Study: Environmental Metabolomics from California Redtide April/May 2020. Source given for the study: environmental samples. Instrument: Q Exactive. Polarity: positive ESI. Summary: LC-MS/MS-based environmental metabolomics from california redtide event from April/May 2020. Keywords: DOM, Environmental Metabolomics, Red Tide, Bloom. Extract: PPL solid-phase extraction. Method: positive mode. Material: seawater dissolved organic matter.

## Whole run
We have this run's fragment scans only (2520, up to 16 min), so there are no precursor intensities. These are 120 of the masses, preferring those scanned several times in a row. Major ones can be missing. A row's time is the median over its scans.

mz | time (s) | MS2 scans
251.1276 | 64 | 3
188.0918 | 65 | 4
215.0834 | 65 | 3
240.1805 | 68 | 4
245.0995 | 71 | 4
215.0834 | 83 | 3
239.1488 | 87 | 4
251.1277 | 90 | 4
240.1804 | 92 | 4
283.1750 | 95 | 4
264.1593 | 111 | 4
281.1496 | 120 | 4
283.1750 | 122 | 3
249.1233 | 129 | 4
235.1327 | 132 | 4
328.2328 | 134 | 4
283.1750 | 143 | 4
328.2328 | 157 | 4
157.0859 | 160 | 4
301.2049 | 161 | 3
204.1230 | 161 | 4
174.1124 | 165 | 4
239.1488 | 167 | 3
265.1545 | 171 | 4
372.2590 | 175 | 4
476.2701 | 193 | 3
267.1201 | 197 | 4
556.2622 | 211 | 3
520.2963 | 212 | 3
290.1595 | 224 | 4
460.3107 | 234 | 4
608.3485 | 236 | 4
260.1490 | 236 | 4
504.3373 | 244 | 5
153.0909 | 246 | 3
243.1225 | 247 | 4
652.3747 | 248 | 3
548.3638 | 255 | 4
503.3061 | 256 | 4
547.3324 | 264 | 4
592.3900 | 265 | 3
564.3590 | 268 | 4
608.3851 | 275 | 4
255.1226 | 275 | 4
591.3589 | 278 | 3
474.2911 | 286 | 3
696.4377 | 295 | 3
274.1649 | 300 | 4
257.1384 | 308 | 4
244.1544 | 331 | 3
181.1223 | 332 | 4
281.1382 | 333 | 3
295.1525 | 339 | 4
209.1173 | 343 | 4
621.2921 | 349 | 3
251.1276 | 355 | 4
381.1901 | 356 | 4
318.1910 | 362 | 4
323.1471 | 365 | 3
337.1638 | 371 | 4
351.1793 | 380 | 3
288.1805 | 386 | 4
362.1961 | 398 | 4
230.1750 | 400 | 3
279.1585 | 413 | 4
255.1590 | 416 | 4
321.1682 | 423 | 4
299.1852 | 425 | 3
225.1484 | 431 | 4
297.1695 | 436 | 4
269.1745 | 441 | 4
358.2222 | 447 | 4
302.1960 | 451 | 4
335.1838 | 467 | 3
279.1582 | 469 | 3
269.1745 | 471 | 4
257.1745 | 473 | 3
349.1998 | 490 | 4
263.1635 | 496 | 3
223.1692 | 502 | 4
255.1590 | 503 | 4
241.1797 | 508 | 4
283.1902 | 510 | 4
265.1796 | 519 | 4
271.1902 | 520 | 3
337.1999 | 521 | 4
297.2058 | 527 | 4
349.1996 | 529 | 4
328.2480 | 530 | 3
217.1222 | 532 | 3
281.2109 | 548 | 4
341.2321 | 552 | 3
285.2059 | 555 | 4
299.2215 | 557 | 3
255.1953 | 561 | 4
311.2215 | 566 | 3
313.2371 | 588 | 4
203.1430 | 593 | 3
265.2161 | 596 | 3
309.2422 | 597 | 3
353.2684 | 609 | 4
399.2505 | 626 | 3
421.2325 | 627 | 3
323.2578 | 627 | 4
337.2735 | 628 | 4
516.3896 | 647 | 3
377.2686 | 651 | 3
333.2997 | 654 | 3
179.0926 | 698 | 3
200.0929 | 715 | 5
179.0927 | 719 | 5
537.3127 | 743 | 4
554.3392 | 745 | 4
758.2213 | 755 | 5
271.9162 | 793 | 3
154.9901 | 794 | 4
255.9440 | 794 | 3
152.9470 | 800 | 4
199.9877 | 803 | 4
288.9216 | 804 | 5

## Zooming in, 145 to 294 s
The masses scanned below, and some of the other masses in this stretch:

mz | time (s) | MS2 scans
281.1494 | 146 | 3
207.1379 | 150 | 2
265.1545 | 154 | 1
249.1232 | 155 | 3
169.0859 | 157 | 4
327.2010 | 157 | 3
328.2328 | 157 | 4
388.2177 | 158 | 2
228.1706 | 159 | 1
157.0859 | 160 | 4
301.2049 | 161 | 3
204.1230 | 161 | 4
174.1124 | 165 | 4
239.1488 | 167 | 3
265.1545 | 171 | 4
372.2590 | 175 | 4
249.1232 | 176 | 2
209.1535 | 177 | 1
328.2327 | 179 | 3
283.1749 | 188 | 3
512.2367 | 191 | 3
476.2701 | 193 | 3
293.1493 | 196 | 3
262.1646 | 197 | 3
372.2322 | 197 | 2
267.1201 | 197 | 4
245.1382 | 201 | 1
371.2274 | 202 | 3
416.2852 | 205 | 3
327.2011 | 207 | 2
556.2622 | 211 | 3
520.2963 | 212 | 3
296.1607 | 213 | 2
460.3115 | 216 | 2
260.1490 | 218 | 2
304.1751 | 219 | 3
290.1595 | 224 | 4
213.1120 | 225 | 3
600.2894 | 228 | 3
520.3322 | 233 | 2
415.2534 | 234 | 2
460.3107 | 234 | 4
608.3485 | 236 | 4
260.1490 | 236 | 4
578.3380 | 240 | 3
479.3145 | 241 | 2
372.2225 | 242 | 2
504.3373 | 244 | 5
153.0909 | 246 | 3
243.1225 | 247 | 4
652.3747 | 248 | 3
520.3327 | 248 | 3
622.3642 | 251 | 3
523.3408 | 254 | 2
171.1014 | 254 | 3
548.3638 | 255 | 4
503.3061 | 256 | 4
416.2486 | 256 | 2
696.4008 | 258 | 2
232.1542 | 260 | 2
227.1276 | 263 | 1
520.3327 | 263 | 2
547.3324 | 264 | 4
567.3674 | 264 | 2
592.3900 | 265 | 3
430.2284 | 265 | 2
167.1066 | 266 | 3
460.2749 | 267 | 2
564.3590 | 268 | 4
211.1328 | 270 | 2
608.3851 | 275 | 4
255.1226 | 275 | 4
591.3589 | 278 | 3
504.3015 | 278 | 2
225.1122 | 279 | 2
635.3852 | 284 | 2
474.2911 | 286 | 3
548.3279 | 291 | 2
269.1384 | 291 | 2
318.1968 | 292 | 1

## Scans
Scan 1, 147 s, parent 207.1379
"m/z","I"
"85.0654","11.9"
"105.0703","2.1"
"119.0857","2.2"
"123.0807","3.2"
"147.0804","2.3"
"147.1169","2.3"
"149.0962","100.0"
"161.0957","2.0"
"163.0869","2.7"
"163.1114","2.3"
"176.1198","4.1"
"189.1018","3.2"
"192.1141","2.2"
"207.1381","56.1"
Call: Composition C13H19O2+; not identified further.
Assigned peaks:
  m/z 85.0654 C5H9O+ (loss of C8H10O)
  m/z 207.1381 C13H19O2+ precursor

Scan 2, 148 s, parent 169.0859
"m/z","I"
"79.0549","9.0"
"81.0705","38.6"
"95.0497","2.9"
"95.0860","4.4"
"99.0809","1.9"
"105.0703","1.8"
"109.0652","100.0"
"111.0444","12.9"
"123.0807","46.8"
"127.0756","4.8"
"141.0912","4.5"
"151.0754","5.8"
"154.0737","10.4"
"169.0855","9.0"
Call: Composition C9H13O3+; not identified further.
Assigned peaks:
  m/z 79.0549 C6H7+ (loss of C3H6O3)
  m/z 81.0705 C6H9+ (loss of C3H4O3)
  m/z 95.0860 C7H11+ (loss of C2H2O3)
  m/z 109.0652 C7H9O+ (loss of C2H4O2)
  m/z 111.0444 C6H7O2+ (loss of C3H6O)
  m/z 127.0756 C7H11O2+ (loss of C2H2O)
  m/z 141.0912 C8H13O2+ (loss of CO)
  m/z 151.0754 C9H11O2+ (loss of H2O)
  m/z 169.0855 C9H13O3+ precursor

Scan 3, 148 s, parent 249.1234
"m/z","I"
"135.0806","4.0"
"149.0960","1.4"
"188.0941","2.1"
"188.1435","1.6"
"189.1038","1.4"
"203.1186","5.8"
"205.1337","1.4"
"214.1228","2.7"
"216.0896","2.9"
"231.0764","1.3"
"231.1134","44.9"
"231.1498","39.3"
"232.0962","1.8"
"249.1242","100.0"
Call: Composition C13H17N2O3+; not identified further.
Assigned peaks:
  m/z 203.1186 C12H15N2O+ (loss of CH2O2)
  m/z 231.1134 C13H15N2O2+ (loss of H2O)
  m/z 249.1242 C13H17N2O3+ precursor

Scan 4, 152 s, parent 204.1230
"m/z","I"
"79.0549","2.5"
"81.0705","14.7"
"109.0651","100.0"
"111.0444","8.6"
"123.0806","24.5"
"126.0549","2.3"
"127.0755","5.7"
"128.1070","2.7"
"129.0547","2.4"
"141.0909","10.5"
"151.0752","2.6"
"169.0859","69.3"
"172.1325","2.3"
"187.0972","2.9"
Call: Ion C9H18NO4+, likely [M+NH4]+ of C9H14O4; structure open.
Structure candidates for C9H14O4 [M+NH4]+, most likely first:
  0.06 3-(2,2-dimethyl-5-oxooxolan-3-yl)propanoic acid, CC1(C)OC(=O)CC1CCC(=O)O
  0.04 3-hydroxy-5,5-dimethyl-3-(2-oxopropyl)oxolan-2-one, CC(=O)CC1(O)CC(C)(C)OC1=O
  0.90 not listed
Assigned peaks:
  m/z 81.0705 C6H9+ (loss of C3H9NO4)
  m/z 109.0651 C7H9O+
  m/z 111.0444 C6H7O2+
  m/z 127.0755 C7H11O2+ (loss of C2H7NO2)
  m/z 141.0909 C8H13O2+ (loss of CH5NO2)
  m/z 169.0859 C9H13O3+ (loss of H2O + NH3)

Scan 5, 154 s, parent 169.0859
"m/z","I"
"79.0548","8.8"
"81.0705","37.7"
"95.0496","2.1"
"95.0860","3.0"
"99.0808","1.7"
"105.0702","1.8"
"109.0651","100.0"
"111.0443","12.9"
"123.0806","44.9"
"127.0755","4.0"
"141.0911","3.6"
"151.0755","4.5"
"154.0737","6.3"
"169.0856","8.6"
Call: Composition C9H13O3+; not identified further.
Assigned peaks:
  m/z 79.0548 C6H7+ (loss of C3H6O3)
  m/z 81.0705 C6H9+ (loss of C3H4O3)
  m/z 109.0651 C7H9O+ (loss of C2H4O2)
  m/z 111.0443 C6H7O2+ (loss of C3H6O)
  m/z 127.0755 C7H11O2+ (loss of C2H2O)
  m/z 151.0755 C9H11O2+ (loss of H2O)
  m/z 169.0856 C9H13O3+ precursor

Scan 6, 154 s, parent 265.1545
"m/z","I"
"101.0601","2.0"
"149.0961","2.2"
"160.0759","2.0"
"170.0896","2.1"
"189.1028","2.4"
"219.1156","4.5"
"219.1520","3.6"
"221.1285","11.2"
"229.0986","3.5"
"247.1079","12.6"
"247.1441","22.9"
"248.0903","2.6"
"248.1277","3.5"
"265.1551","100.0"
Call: Composition C14H21N2O3+; not identified further.
Assigned peaks:
  m/z 101.0601 C5H9O2+ (loss of C9H12N2O)
  m/z 160.0759 C10H10NO+ (loss of C4H11NO2)
  m/z 189.1028 C11H13N2O+ (loss of C3H8O2)
  m/z 221.1285 C12H17N2O2+ (loss of C2H4O)
  m/z 247.1441 C14H19N2O2+ (loss of H2O)
  m/z 265.1551 C14H21N2O3+ precursor

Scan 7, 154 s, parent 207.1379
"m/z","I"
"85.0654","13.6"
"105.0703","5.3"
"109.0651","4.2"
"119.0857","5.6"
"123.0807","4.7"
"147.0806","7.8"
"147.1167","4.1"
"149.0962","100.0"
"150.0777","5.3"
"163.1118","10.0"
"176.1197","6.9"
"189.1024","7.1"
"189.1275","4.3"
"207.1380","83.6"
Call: Composition C13H19O2+; not identified further.
Assigned peaks:
  m/z 85.0654 C5H9O+ (loss of C8H10O)
  m/z 105.0703 C8H9+ (loss of C5H10O2)
  m/z 109.0651 C7H9O+ (loss of C6H10O)
  m/z 119.0857 C9H11+ (loss of C4H8O2)
  m/z 147.0806 C10H11O+ (loss of C3H8O)
  m/z 147.1167 C11H15+ (loss of C2H4O2)
  m/z 163.1118 C11H15O+ (loss of C2H4O)
  m/z 189.1275 C13H17O+ (loss of H2O)
  m/z 207.1380 C13H19O2+ precursor

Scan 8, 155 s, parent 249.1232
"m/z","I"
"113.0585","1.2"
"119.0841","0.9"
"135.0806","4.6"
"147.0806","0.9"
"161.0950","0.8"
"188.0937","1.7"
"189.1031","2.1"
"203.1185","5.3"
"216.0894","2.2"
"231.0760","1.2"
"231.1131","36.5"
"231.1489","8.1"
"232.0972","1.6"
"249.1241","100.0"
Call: Composition C13H17N2O3+; not identified further.
Structure candidates for C13H16N2O3 [M+H]+, most likely first:
  0.07 CC1=C(N2CC2)C(=O)C(CCO)=C(N2CC2)C1=O
  0.07 Cc1c(CO)c2c(n1C)C(=O)C=C(N(C)C)C2=O
  0.86 not listed
Assigned peaks:
  m/z 189.1031 C11H13N2O+ (loss of C2H4O2)
  m/z 203.1185 C12H15N2O+ (loss of CH2O2)
  m/z 231.1131 C13H15N2O2+ (loss of H2O)
  m/z 232.0972 C13H14NO3+ (loss of NH3)
  m/z 249.1241 C13H17N2O3+ precursor

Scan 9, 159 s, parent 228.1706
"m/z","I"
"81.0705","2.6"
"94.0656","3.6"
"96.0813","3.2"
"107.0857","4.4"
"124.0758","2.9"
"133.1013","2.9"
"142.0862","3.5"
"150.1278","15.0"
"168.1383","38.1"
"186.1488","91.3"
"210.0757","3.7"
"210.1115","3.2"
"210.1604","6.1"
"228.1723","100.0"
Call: Tentative composition C11H22N3O2+.
Assigned peaks:
  m/z 107.0857 C8H11+ (loss of C3H11N3O2)
  m/z 150.1278 C10H16N+ (loss of CH6N2O2)
  m/z 168.1383 C10H18NO+ (loss of CH4N2O)
  m/z 186.1488 C10H20NO2+ (loss of CH2N2)
  m/z 210.1604 C11H20N3O+ (loss of H2O)
  m/z 228.1723 C11H22N3O2+ precursor

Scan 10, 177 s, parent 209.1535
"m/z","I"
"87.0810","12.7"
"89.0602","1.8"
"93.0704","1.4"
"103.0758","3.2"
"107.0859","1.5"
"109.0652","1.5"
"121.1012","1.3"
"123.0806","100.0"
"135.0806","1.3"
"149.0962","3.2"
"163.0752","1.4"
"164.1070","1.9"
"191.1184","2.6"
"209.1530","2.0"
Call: Ion C13H21O2+, likely [M+H]+ of C13H20O2; structure open.
Assigned peaks:
  m/z 87.0810 C5H11O+ (loss of C8H10O)
  m/z 209.1530 C13H21O2+ precursor

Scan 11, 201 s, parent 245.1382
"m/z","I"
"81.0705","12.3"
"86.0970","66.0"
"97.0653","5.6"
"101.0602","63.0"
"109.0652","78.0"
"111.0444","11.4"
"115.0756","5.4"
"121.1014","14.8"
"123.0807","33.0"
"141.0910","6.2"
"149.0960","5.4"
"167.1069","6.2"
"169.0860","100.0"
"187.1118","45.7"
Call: Fragments with one fitting formula: 141.0910 C8H13O2+, 115.0756 C6H11O2+, 111.0444 C6H7O2+, 109.0652 C7H9O+, 101.0602 C5H9O2+, 97.0653 C6H9O+, 86.0970 C5H12N+, 81.0705 C6H9+. Often a marker: 86.0970 (leucine or isoleucine immonium); isomers are possible.

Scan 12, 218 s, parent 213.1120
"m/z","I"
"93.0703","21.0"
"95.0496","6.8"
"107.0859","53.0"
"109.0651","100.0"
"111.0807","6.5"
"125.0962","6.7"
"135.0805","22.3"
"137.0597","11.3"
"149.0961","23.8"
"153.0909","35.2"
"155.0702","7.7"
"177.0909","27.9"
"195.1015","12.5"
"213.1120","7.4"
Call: Ion C11H17O4+, likely [M+H]+ of C11H16O4; structure open.
Assigned peaks:
  m/z 93.0703 C7H9+ (loss of C4H8O4)
  m/z 95.0496 C6H7O+ (loss of C5H10O3)
  m/z 107.0859 C8H11+ (loss of C3H6O4)
  m/z 109.0651 C7H9O+ (loss of C4H8O3)
  m/z 111.0807 C7H11O+ (loss of C4H6O3)
  m/z 125.0962 C8H13O+ (loss of C3H4O3)
  m/z 137.0597 C8H9O2+ (loss of C3H8O2)
  m/z 153.0909 C9H13O2+ (loss of C2H4O2)
  m/z 155.0702 C8H11O3+ (loss of C3H6O)
  m/z 177.0909 C11H13O2+ (loss of 2 H2O)
  m/z 195.1015 C11H15O3+ (loss of H2O)
  m/z 213.1120 C11H17O4+ precursor

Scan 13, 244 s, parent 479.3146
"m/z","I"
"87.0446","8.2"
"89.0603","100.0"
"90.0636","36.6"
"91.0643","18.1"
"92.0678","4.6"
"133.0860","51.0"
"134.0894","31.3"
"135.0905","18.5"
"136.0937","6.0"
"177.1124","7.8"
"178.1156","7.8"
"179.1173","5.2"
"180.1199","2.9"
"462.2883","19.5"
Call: Fragments with one fitting formula: 89.0603 C4H9O2+, 87.0446 C4H7O2+. Often a marker: 89.0603 (polyethylene glycol unit); isomers are possible.

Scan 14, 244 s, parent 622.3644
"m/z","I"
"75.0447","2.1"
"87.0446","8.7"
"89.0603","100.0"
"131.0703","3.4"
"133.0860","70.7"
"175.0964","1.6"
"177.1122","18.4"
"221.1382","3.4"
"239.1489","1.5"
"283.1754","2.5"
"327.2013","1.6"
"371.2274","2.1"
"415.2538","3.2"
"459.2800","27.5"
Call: Ion C26H56NO15+, likely [M+NH4]+ of C26H52O15; structure open. Likely class: Organooxygen compounds.
Structure candidates for C26H52O15 [M+NH4]+, most likely first:
  0.10 CC1OC(OCCOCCOCCOCCOCCOCCOCCOCCOCCOCCO)C(O)C(O)C1O (in silico)
  0.03 OCCOCCOCCOCCOCCOCCOCCOCCOCCOCCOC1CC(O)C(O)C(CO)O1 (in silico)
  0.87 not listed
Assigned peaks:
  m/z 87.0446 C4H7O2+
  m/z 89.0603 C4H9O2+
  m/z 177.1122 C8H17O4+

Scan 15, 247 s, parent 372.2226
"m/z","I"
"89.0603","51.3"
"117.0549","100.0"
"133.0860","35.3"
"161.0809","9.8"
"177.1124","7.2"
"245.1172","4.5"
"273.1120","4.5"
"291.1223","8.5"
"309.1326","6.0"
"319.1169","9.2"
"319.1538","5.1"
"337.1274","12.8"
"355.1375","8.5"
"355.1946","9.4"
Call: [M+NH4]+ of C15H30O9; a weak lead is COC(=O)COCCOCCOCCOCCOCCOCCO or something close to it.
Structure candidates for C15H30O9 [M+NH4]+, most likely first:
  0.17 COC(=O)COCCOCCOCCOCCOCCOCCO
  0.04 O=C(O)CCOCCOCCOCCOCCOCCOCCO
  0.79 not listed
Assigned peaks:
  m/z 89.0603 C4H9O2+
  m/z 117.0549 C5H9O3+
  m/z 161.0809 C7H13O4+
  m/z 177.1124 C8H17O4+ (loss of C7H17NO5)

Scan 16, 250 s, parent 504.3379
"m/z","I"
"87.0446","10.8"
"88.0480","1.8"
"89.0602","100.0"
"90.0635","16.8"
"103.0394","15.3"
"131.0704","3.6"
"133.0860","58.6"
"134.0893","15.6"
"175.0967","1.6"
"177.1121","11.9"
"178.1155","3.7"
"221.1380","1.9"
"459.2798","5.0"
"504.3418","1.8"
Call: Ion C22H50NO11+, likely [M+NH4]+ of C22H46O11; structure open.
Structure candidates for C22H46O11 [M+NH4]+, most likely first:
  0.10 CCOCCOCCOCCOCCOCCOCCOCCOCCOCCOCCO
  0.07 OCCOCCOCCOCCOCCCCOCCOCCOCCOCCOCCO
  0.83 not listed
Assigned peaks:
  m/z 87.0446 C4H7O2+
  m/z 89.0602 C4H9O2+
  m/z 103.0394 C4H7O3+
  m/z 177.1121 C8H17O4+
  m/z 504.3418 C22H50NO11+ precursor

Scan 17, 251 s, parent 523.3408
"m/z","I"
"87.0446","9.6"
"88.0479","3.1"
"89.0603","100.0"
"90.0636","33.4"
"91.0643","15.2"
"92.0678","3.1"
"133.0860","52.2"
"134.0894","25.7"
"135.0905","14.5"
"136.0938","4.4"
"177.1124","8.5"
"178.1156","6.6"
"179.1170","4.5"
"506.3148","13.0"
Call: Fragments with one fitting formula: 89.0603 C4H9O2+, 87.0446 C4H7O2+. Often a marker: 89.0603 (polyethylene glycol unit); isomers are possible.

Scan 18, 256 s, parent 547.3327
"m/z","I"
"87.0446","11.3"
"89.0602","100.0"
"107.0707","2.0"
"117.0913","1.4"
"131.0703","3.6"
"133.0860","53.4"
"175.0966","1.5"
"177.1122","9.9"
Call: [M+H]+ of C24H50O13, probably dodecaethylene glycol, OCCOCCOCCOCCOCCOCCOCCOCCOCCOCCOCCOCCO.
Structure candidates for C24H50O13 [M+H]+, most likely first:
  0.84 dodecaethylene glycol, OCCOCCOCCOCCOCCOCCOCCOCCOCCOCCOCCOCCO
  0.16 not listed
Assigned peaks:
  m/z 87.0446 C4H7O2+
  m/z 89.0602 C4H9O2+ from *CCOCCO
  m/z 177.1122 C8H17O4+ from *CCOCCOCCOCCO

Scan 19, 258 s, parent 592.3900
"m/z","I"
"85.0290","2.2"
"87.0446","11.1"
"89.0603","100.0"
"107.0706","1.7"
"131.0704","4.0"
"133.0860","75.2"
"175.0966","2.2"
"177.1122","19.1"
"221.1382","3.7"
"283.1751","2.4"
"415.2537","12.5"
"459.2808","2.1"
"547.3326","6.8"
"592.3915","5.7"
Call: Ion C26H58NO13+, likely [M+NH4]+ of C26H54O13; structure open.
Structure candidates for C26H54O13 [M+NH4]+, most likely first:
  0.43 CCOCCOCCOCCOCCOCCOCCOCCOCCOCCOCCOCCOCCO
  0.05 OCCOCCOCCOCCOCCOCCCCOCCOCCOCCOCCOCCOCCO
  0.52 not listed
Assigned peaks:
  m/z 87.0446 C4H7O2+
  m/z 89.0603 C4H9O2+
  m/z 177.1122 C8H17O4+
  m/z 547.3326 C24H51O13+ (loss of C2H7N)
  m/z 592.3915 C26H58NO13+ precursor

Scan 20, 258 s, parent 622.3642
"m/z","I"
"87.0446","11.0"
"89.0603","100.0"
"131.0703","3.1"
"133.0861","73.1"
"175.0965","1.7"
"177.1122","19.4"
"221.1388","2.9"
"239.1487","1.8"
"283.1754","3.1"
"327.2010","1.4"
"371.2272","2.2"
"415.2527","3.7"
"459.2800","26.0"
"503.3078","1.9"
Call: Ion C26H56NO15+, likely [M+NH4]+ of C26H52O15; structure open.
Structure candidates for C26H52O15 [M+NH4]+, most likely first:
  0.10 CC1OC(OCCOCCOCCOCCOCCOCCOCCOCCOCCOCCO)C(O)C(O)C1O (in silico)
  0.03 OCCOCCOCCOCCOCCOCCOCCOCCOCCOCCOC1CC(O)C(O)C(CO)O1 (in silico)
  0.87 not listed
Assigned peaks:
  m/z 87.0446 C4H7O2+
  m/z 89.0603 C4H9O2+
  m/z 177.1122 C8H17O4+

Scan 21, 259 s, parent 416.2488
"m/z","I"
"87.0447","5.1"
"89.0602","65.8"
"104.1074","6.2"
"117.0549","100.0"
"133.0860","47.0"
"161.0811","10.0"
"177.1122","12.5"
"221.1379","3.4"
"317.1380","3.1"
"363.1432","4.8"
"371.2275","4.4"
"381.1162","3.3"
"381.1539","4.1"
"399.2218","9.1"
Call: [M+NH4]+ of C17H34O10; a weak lead is COC(=O)COCCOCCOCCOCCOCCOCCOCCO or something close to it.
Structure candidates for C17H34O10 [M+NH4]+, most likely first:
  0.38 COC(=O)COCCOCCOCCOCCOCCOCCOCCO
  0.62 not listed
Assigned peaks:
  m/z 87.0447 C4H7O2+
  m/z 89.0602 C4H9O2+
  m/z 117.0549 C5H9O3+
  m/z 161.0811 C7H13O4+
  m/z 177.1122 C8H17O4+

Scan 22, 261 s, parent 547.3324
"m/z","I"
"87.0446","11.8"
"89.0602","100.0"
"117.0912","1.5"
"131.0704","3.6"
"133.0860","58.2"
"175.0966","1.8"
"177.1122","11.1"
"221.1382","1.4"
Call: [M+H]+ of C24H50O13, probably dodecaethylene glycol, OCCOCCOCCOCCOCCOCCOCCOCCOCCOCCOCCOCCO.
Structure candidates for C24H50O13 [M+H]+, most likely first:
  0.84 dodecaethylene glycol, OCCOCCOCCOCCOCCOCCOCCOCCOCCOCCOCCOCCO
  0.16 not listed
Assigned peaks:
  m/z 87.0446 C4H7O2+
  m/z 89.0602 C4H9O2+ from *CCOCCO
  m/z 177.1122 C8H17O4+ from *CCOCCOCCOCCO

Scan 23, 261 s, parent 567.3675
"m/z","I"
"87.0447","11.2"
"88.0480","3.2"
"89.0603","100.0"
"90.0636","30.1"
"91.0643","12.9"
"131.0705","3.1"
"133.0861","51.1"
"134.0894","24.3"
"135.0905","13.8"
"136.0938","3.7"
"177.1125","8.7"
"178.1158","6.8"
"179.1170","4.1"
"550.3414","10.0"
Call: Fragments with one fitting formula: 89.0603 C4H9O2+, 87.0447 C4H7O2+. Often a marker: 89.0603 (polyethylene glycol unit); isomers are possible.

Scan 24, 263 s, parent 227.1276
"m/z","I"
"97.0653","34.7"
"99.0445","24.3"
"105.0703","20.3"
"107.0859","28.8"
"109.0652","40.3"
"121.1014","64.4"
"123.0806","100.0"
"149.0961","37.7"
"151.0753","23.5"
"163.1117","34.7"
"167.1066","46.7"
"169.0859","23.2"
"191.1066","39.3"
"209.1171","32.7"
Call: Ion C12H19O4+, likely [M+H]+ of C12H18O4; structure open.
Assigned peaks:
  m/z 97.0653 C6H9O+ (loss of C6H10O3)
  m/z 99.0445 C5H7O2+ (loss of C7H12O2)
  m/z 105.0703 C8H9+ (loss of C4H10O4)
  m/z 107.0859 C8H11+ (loss of C4H8O4)
  m/z 109.0652 C7H9O+ (loss of C5H10O3)
  m/z 151.0753 C9H11O2+ (loss of C3H8O2)
  m/z 163.1117 C11H15O+ (loss of CH2O2 + H2O)
  m/z 167.1066 C10H15O2+ (loss of C2H4O2)
  m/z 169.0859 C9H13O3+ (loss of C3H6O)
  m/z 191.1066 C12H15O2+ (loss of 2 H2O)
  m/z 209.1171 C12H17O3+ (loss of H2O)

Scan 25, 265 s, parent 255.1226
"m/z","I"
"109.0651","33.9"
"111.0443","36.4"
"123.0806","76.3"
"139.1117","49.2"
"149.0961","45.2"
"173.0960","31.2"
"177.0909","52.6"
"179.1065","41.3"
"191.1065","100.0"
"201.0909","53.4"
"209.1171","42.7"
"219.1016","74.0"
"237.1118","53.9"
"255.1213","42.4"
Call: Ion C13H19O5+, likely [M+H]+ of C13H18O5; structure open.
Structure candidates for C13H18O5 [M+H]+, most likely first:
  0.19 CC12CCC3CCCC4CC(=O)OC(O1)C34OO2
  0.04 CC1CCC2CC(=O)OC3OC4CCC1C23OO4
  0.03 CC(=O)C=CC12OC1(C)C(=O)C(O)C(O)C2(C)C (in silico)
  0.74 not listed
Assigned peaks:
  m/z 109.0651 C7H9O+ (loss of C6H10O4)
  m/z 111.0443 C6H7O2+ (loss of C7H12O3)
  m/z 139.1117 C9H15O+ (loss of C4H4O4)
  m/z 173.0960 C12H13O+
  m/z 177.0909 C11H13O2+ (loss of C2H6O3)
  m/z 179.1065 C11H15O2+ (loss of C2H4O3)
  m/z 191.1065 C12H15O2+ (loss of CH2O2 + H2O)
  m/z 201.0909 C13H13O2+ (loss of 3 H2O)
  m/z 209.1171 C12H17O3+ (loss of CH2O2)
  m/z 219.1016 C13H15O3+ (loss of 2 H2O)
  m/z 255.1213 C13H19O5+ precursor

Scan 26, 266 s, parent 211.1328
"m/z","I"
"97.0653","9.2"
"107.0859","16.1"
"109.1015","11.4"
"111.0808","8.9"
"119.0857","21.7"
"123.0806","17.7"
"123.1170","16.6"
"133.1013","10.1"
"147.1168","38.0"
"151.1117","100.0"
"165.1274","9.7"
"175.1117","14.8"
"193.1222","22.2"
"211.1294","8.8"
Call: Ion C12H19O3+, likely [M+H]+ of C12H18O3; structure open.
Assigned peaks:
  m/z 97.0653 C6H9O+ (loss of C6H10O2)
  m/z 107.0859 C8H11+ (loss of C4H8O3)
  m/z 109.1015 C8H13+ (loss of C4H6O3)
  m/z 111.0808 C7H11O+ (loss of C5H8O2)
  m/z 119.0857 C9H11+ (loss of C3H8O3)
  m/z 123.1170 C9H15+ (loss of C3H4O3)
  m/z 147.1168 C11H15+ (loss of CH2O2 + H2O)
  m/z 151.1117 C10H15O+ (loss of C2H4O2)
  m/z 165.1274 C11H17O+ (loss of CH2O2)
  m/z 175.1117 C12H15O+ (loss of 2 H2O)
  m/z 193.1222 C12H17O2+ (loss of H2O)

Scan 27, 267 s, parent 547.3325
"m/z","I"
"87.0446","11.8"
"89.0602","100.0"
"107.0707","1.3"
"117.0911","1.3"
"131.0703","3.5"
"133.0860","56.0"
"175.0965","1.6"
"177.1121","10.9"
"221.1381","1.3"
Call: [M+H]+ of C24H50O13, probably dodecaethylene glycol, OCCOCCOCCOCCOCCOCCOCCOCCOCCOCCOCCOCCO.
Structure candidates for C24H50O13 [M+H]+, most likely first:
  0.84 dodecaethylene glycol, OCCOCCOCCOCCOCCOCCOCCOCCOCCOCCOCCOCCO
  0.16 not listed
Assigned peaks:
  m/z 87.0446 C4H7O2+
  m/z 89.0602 C4H9O2+ from *CCOCCO
  m/z 177.1121 C8H17O4+ from *CCOCCOCCOCCO

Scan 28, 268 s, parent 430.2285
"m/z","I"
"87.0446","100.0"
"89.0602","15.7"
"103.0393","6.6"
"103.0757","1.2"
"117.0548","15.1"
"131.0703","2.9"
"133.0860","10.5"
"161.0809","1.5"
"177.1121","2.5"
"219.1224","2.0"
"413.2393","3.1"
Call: [M+NH4]+ of C17H32O11; best candidate, uncertain: COC(=O)COCCOCCOCCOCCOCCOCCOCC(=O)O.
Structure candidates for C17H32O11 [M+NH4]+, most likely first:
  0.57 COC(=O)COCCOCCOCCOCCOCCOCCOCC(=O)O
  0.43 not listed
Assigned peaks:
  m/z 87.0446 C4H7O2+
  m/z 89.0602 C4H9O2+
  m/z 103.0393 C4H7O3+
  m/z 117.0548 C5H9O3+

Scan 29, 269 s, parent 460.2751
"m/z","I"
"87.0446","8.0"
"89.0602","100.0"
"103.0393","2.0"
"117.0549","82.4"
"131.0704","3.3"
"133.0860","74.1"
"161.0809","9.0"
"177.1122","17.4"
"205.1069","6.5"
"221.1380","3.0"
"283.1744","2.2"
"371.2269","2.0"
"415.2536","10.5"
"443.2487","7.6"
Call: [M+NH4]+ of C19H38O11, probably COC(=O)COCCOCCOCCOCCOCCOCCOCCOCCO. Likely class: Carboxylic acids and derivatives.
Structure candidates for C19H38O11 [M+NH4]+, most likely first:
  0.73 COC(=O)COCCOCCOCCOCCOCCOCCOCCOCCO
  0.05 O=C(O)CCOCCOCCOCCOCCOCCOCCOCCOCCO
  0.22 not listed
Assigned peaks:
  m/z 87.0446 C4H7O2+
  m/z 89.0602 C4H9O2+ from *CCOCCO
  m/z 117.0549 C5H9O3+
  m/z 161.0809 C7H13O4+
  m/z 177.1122 C8H17O4+ from *CCOCCOCCOCCO
  m/z 205.1069 C9H17O5+

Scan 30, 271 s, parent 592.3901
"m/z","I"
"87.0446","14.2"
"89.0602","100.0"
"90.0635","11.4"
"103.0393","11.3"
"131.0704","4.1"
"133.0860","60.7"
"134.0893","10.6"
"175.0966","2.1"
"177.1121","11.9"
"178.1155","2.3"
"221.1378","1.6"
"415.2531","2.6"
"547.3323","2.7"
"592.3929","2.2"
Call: Ion C26H58NO13+, likely [M+NH4]+ of C26H54O13; structure open. Likely class: Organooxygen compounds.
Structure candidates for C26H54O13 [M+NH4]+, most likely first:
  0.43 CCOCCOCCOCCOCCOCCOCCOCCOCCOCCOCCOCCOCCO
  0.05 OCCOCCOCCOCCOCCOCCCCOCCOCCOCCOCCOCCOCCO
  0.52 not listed
Assigned peaks:
  m/z 87.0446 C4H7O2+
  m/z 89.0602 C4H9O2+
  m/z 103.0393 C4H7O3+
  m/z 131.0704 C6H11O3+
  m/z 177.1121 C8H17O4+
  m/z 592.3929 C26H58NO13+ precursor

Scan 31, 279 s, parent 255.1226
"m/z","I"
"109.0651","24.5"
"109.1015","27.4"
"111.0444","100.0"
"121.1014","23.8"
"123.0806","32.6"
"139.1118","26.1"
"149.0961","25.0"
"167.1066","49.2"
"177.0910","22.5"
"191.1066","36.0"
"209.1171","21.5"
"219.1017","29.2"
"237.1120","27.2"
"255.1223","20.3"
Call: Ion C13H19O5+, likely [M+H]+ of C13H18O5; structure open.
Structure candidates for C13H18O5 [M+H]+, most likely first:
  0.12 CC(=O)C(CC(=O)O)C1=C(O)CC(C)(C)CC1=O
  0.88 not listed
Assigned peaks:
  m/z 109.0651 C7H9O+ (loss of C6H10O4)
  m/z 109.1015 C8H13+ (loss of C5H6O5)
  m/z 111.0444 C6H7O2+ (loss of C7H12O3)
  m/z 139.1118 C9H15O+ (loss of C4H4O4)
  m/z 167.1066 C10H15O2+ (loss of C3H4O3)
  m/z 177.0910 C11H13O2+ (loss of C2H6O3)
  m/z 191.1066 C12H15O2+ (loss of CH2O2 + H2O)
  m/z 209.1171 C12H17O3+ (loss of CH2O2)
  m/z 219.1017 C13H15O3+ (loss of 2 H2O)
  m/z 237.1120 C13H17O4+ (loss of H2O)
  m/z 255.1223 C13H19O5+ precursor

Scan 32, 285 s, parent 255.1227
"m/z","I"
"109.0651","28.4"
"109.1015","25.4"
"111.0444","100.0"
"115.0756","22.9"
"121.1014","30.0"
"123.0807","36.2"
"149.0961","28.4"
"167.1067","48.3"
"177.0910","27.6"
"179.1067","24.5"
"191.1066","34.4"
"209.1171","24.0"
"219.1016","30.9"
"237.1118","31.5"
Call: Ion C13H19O5+, likely [M+H]+ of C13H18O5; structure open.
Structure candidates for C13H18O5 [M+H]+, most likely first:
  0.12 CC(=O)C(CC(=O)O)C1=C(O)CC(C)(C)CC1=O
  0.88 not listed
Assigned peaks:
  m/z 109.0651 C7H9O+ (loss of C6H10O4)
  m/z 109.1015 C8H13+ (loss of C5H6O5)
  m/z 111.0444 C6H7O2+ (loss of C7H12O3)
  m/z 115.0756 C6H11O2+ (loss of C7H8O3)
  m/z 167.1067 C10H15O2+ (loss of C3H4O3)
  m/z 177.0910 C11H13O2+ (loss of C2H6O3)
  m/z 179.1067 C11H15O2+ (loss of C2H4O3)
  m/z 191.1066 C12H15O2+ (loss of CH2O2 + H2O)
  m/z 209.1171 C12H17O3+ (loss of CH2O2)
  m/z 219.1016 C13H15O3+ (loss of 2 H2O)

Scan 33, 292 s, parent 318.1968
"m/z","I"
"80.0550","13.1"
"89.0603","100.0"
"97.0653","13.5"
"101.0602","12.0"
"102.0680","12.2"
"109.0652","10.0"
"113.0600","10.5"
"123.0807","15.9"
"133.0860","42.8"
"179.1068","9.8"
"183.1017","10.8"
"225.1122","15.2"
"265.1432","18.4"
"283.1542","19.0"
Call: Fragments with one fitting formula: 113.0600 C6H9O2+, 109.0652 C7H9O+, 101.0602 C5H9O2+, 97.0653 C6H9O+, 89.0603 C4H9O2+. Often a marker: 89.0603 (polyethylene glycol unit); isomers are possible.

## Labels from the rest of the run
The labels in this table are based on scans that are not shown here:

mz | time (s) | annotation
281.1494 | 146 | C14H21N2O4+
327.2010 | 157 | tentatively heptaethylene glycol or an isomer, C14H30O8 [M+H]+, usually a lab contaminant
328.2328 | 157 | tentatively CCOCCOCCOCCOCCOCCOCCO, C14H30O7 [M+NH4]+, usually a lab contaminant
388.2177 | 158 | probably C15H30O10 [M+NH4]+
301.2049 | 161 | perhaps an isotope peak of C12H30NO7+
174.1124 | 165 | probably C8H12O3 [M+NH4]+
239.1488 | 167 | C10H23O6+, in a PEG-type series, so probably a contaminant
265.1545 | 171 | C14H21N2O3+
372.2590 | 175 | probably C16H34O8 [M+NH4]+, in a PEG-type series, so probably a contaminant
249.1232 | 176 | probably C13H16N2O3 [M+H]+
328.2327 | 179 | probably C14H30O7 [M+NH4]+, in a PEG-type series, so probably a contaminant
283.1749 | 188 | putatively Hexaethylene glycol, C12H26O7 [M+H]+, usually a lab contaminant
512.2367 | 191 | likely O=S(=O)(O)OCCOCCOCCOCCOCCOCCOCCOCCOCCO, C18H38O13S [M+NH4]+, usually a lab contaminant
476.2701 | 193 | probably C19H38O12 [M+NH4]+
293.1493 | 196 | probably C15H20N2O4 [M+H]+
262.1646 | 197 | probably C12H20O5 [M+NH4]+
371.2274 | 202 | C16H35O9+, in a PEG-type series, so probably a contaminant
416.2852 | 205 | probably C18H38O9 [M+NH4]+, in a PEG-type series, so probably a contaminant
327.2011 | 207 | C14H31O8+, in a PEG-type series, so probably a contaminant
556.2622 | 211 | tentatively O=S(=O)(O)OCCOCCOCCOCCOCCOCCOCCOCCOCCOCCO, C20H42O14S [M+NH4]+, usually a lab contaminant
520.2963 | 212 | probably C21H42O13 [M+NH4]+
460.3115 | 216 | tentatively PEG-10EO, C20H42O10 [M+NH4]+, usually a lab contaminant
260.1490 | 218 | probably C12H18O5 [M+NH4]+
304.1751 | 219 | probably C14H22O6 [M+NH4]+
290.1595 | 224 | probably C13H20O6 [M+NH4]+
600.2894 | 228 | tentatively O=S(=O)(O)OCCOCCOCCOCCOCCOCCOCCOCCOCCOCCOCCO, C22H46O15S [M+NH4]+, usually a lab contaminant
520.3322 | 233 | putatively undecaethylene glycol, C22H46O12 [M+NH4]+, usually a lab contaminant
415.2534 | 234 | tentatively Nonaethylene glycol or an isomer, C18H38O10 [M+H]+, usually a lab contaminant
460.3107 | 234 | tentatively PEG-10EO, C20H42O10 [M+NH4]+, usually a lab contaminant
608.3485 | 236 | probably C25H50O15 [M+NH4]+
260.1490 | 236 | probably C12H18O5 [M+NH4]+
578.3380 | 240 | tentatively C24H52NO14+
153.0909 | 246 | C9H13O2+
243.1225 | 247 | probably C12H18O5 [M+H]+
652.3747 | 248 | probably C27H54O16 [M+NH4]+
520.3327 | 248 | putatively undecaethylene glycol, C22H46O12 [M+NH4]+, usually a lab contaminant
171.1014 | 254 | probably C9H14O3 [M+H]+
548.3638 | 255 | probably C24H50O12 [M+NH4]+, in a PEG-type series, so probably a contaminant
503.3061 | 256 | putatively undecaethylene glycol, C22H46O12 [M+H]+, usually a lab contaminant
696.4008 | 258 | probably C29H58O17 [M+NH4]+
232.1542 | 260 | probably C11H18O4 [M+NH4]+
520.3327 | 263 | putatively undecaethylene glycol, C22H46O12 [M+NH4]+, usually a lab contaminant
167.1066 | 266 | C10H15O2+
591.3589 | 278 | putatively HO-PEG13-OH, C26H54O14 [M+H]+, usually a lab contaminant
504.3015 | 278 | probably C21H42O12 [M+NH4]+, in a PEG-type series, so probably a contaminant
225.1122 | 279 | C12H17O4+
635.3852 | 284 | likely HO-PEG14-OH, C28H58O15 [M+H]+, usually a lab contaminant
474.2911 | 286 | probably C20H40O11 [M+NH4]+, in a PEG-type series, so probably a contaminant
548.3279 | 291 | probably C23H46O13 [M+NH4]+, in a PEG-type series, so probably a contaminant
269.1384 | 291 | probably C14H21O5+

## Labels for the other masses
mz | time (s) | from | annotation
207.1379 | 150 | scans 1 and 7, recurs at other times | C13H19O2+ (perhaps background, or a peak's tail)
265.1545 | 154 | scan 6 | C14H21N2O3+
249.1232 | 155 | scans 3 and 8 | C13H17N2O3+
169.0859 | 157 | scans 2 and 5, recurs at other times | C9H13O3+ (perhaps background, or a peak's tail)
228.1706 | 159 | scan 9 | tentatively C11H22N3O2+
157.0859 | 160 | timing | probably [M+H]+ of the molecule that gives 174.1124 (C8H12O3)
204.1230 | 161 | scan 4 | probably C9H14O4 [M+NH4]+
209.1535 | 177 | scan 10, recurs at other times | probably C13H20O2 [M+H]+ (perhaps background, or a peak's tail)
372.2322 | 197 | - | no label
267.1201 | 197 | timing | probably [M+Na]+ of the molecule that gives 262.1646 (C12H20O5)
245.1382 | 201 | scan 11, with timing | probably [M+H]+ of the molecule that gives 262.1646 (C12H20O5)
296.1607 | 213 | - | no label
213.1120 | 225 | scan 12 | probably C11H16O4 [M+H]+
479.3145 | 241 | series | probably a PEG-type polymer or detergent, one of a series 44.026 Da apart in neutral mass
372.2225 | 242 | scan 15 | tentatively COC(=O)COCCOCCOCCOCCOCCOCCO or an isomer, C15H30O9 [M+NH4]+, usually a lab contaminant
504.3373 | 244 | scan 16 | probably C22H46O11 [M+NH4]+, in a PEG-type series, so probably a contaminant
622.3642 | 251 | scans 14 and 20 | probably C26H52O15 [M+NH4]+
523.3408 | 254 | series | probably a PEG-type polymer or detergent, one of a series 44.026 Da apart in neutral mass
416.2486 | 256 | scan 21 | tentatively COC(=O)COCCOCCOCCOCCOCCOCCOCCO or an isomer, C17H34O10 [M+NH4]+, usually a lab contaminant
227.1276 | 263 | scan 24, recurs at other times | probably C12H18O4 [M+H]+ (perhaps background, or a peak's tail)
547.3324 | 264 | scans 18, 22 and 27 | likely dodecaethylene glycol, C24H50O13 [M+H]+, usually a lab contaminant
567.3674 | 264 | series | probably a PEG-type polymer or detergent, one of a series 44.026 Da apart in neutral mass
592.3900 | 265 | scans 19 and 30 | probably C26H54O13 [M+NH4]+, in a PEG-type series, so probably a contaminant
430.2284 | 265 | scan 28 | tentatively COC(=O)COCCOCCOCCOCCOCCOCCOCC(=O)O, C17H32O11 [M+NH4]+, usually a lab contaminant
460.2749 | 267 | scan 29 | likely COC(=O)COCCOCCOCCOCCOCCOCCOCCOCCO, C19H38O11 [M+NH4]+, usually a lab contaminant
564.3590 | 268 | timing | probably [M+NH4]+ of the molecule that gives 547.3324 (likely dodecaethylene glycol), usually a lab contaminant
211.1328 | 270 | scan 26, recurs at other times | probably C12H18O3 [M+H]+ (perhaps background, or a peak's tail)
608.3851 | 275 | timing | probably [M+NH4]+ of the molecule that gives 591.3589 (putatively HO-PEG13-OH), usually a lab contaminant
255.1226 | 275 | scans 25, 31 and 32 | probably C13H18O5 [M+H]+
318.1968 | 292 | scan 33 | no label

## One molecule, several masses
- At 165 s, 2 masses probably come from one molecule, C8H12O3: 174.1124 [M+NH4]+ and 157.0859 [M+H]+.
- At 197 s, 3 masses probably come from one molecule, C12H20O5: 262.1646 [M+NH4]+, 245.1382 [M+H]+ and 267.1201 [M+Na]+.
- At 264 s, 2 masses probably come from one molecule, likely dodecaethylene glycol (C24H50O13), usually a lab contaminant: 547.3324 [M+H]+ and 564.3590 [M+NH4]+.
- At 278 s, 2 masses probably come from one molecule, putatively HO-PEG13-OH (C26H54O14), usually a lab contaminant: 591.3589 [M+H]+ and 608.3851 [M+NH4]+.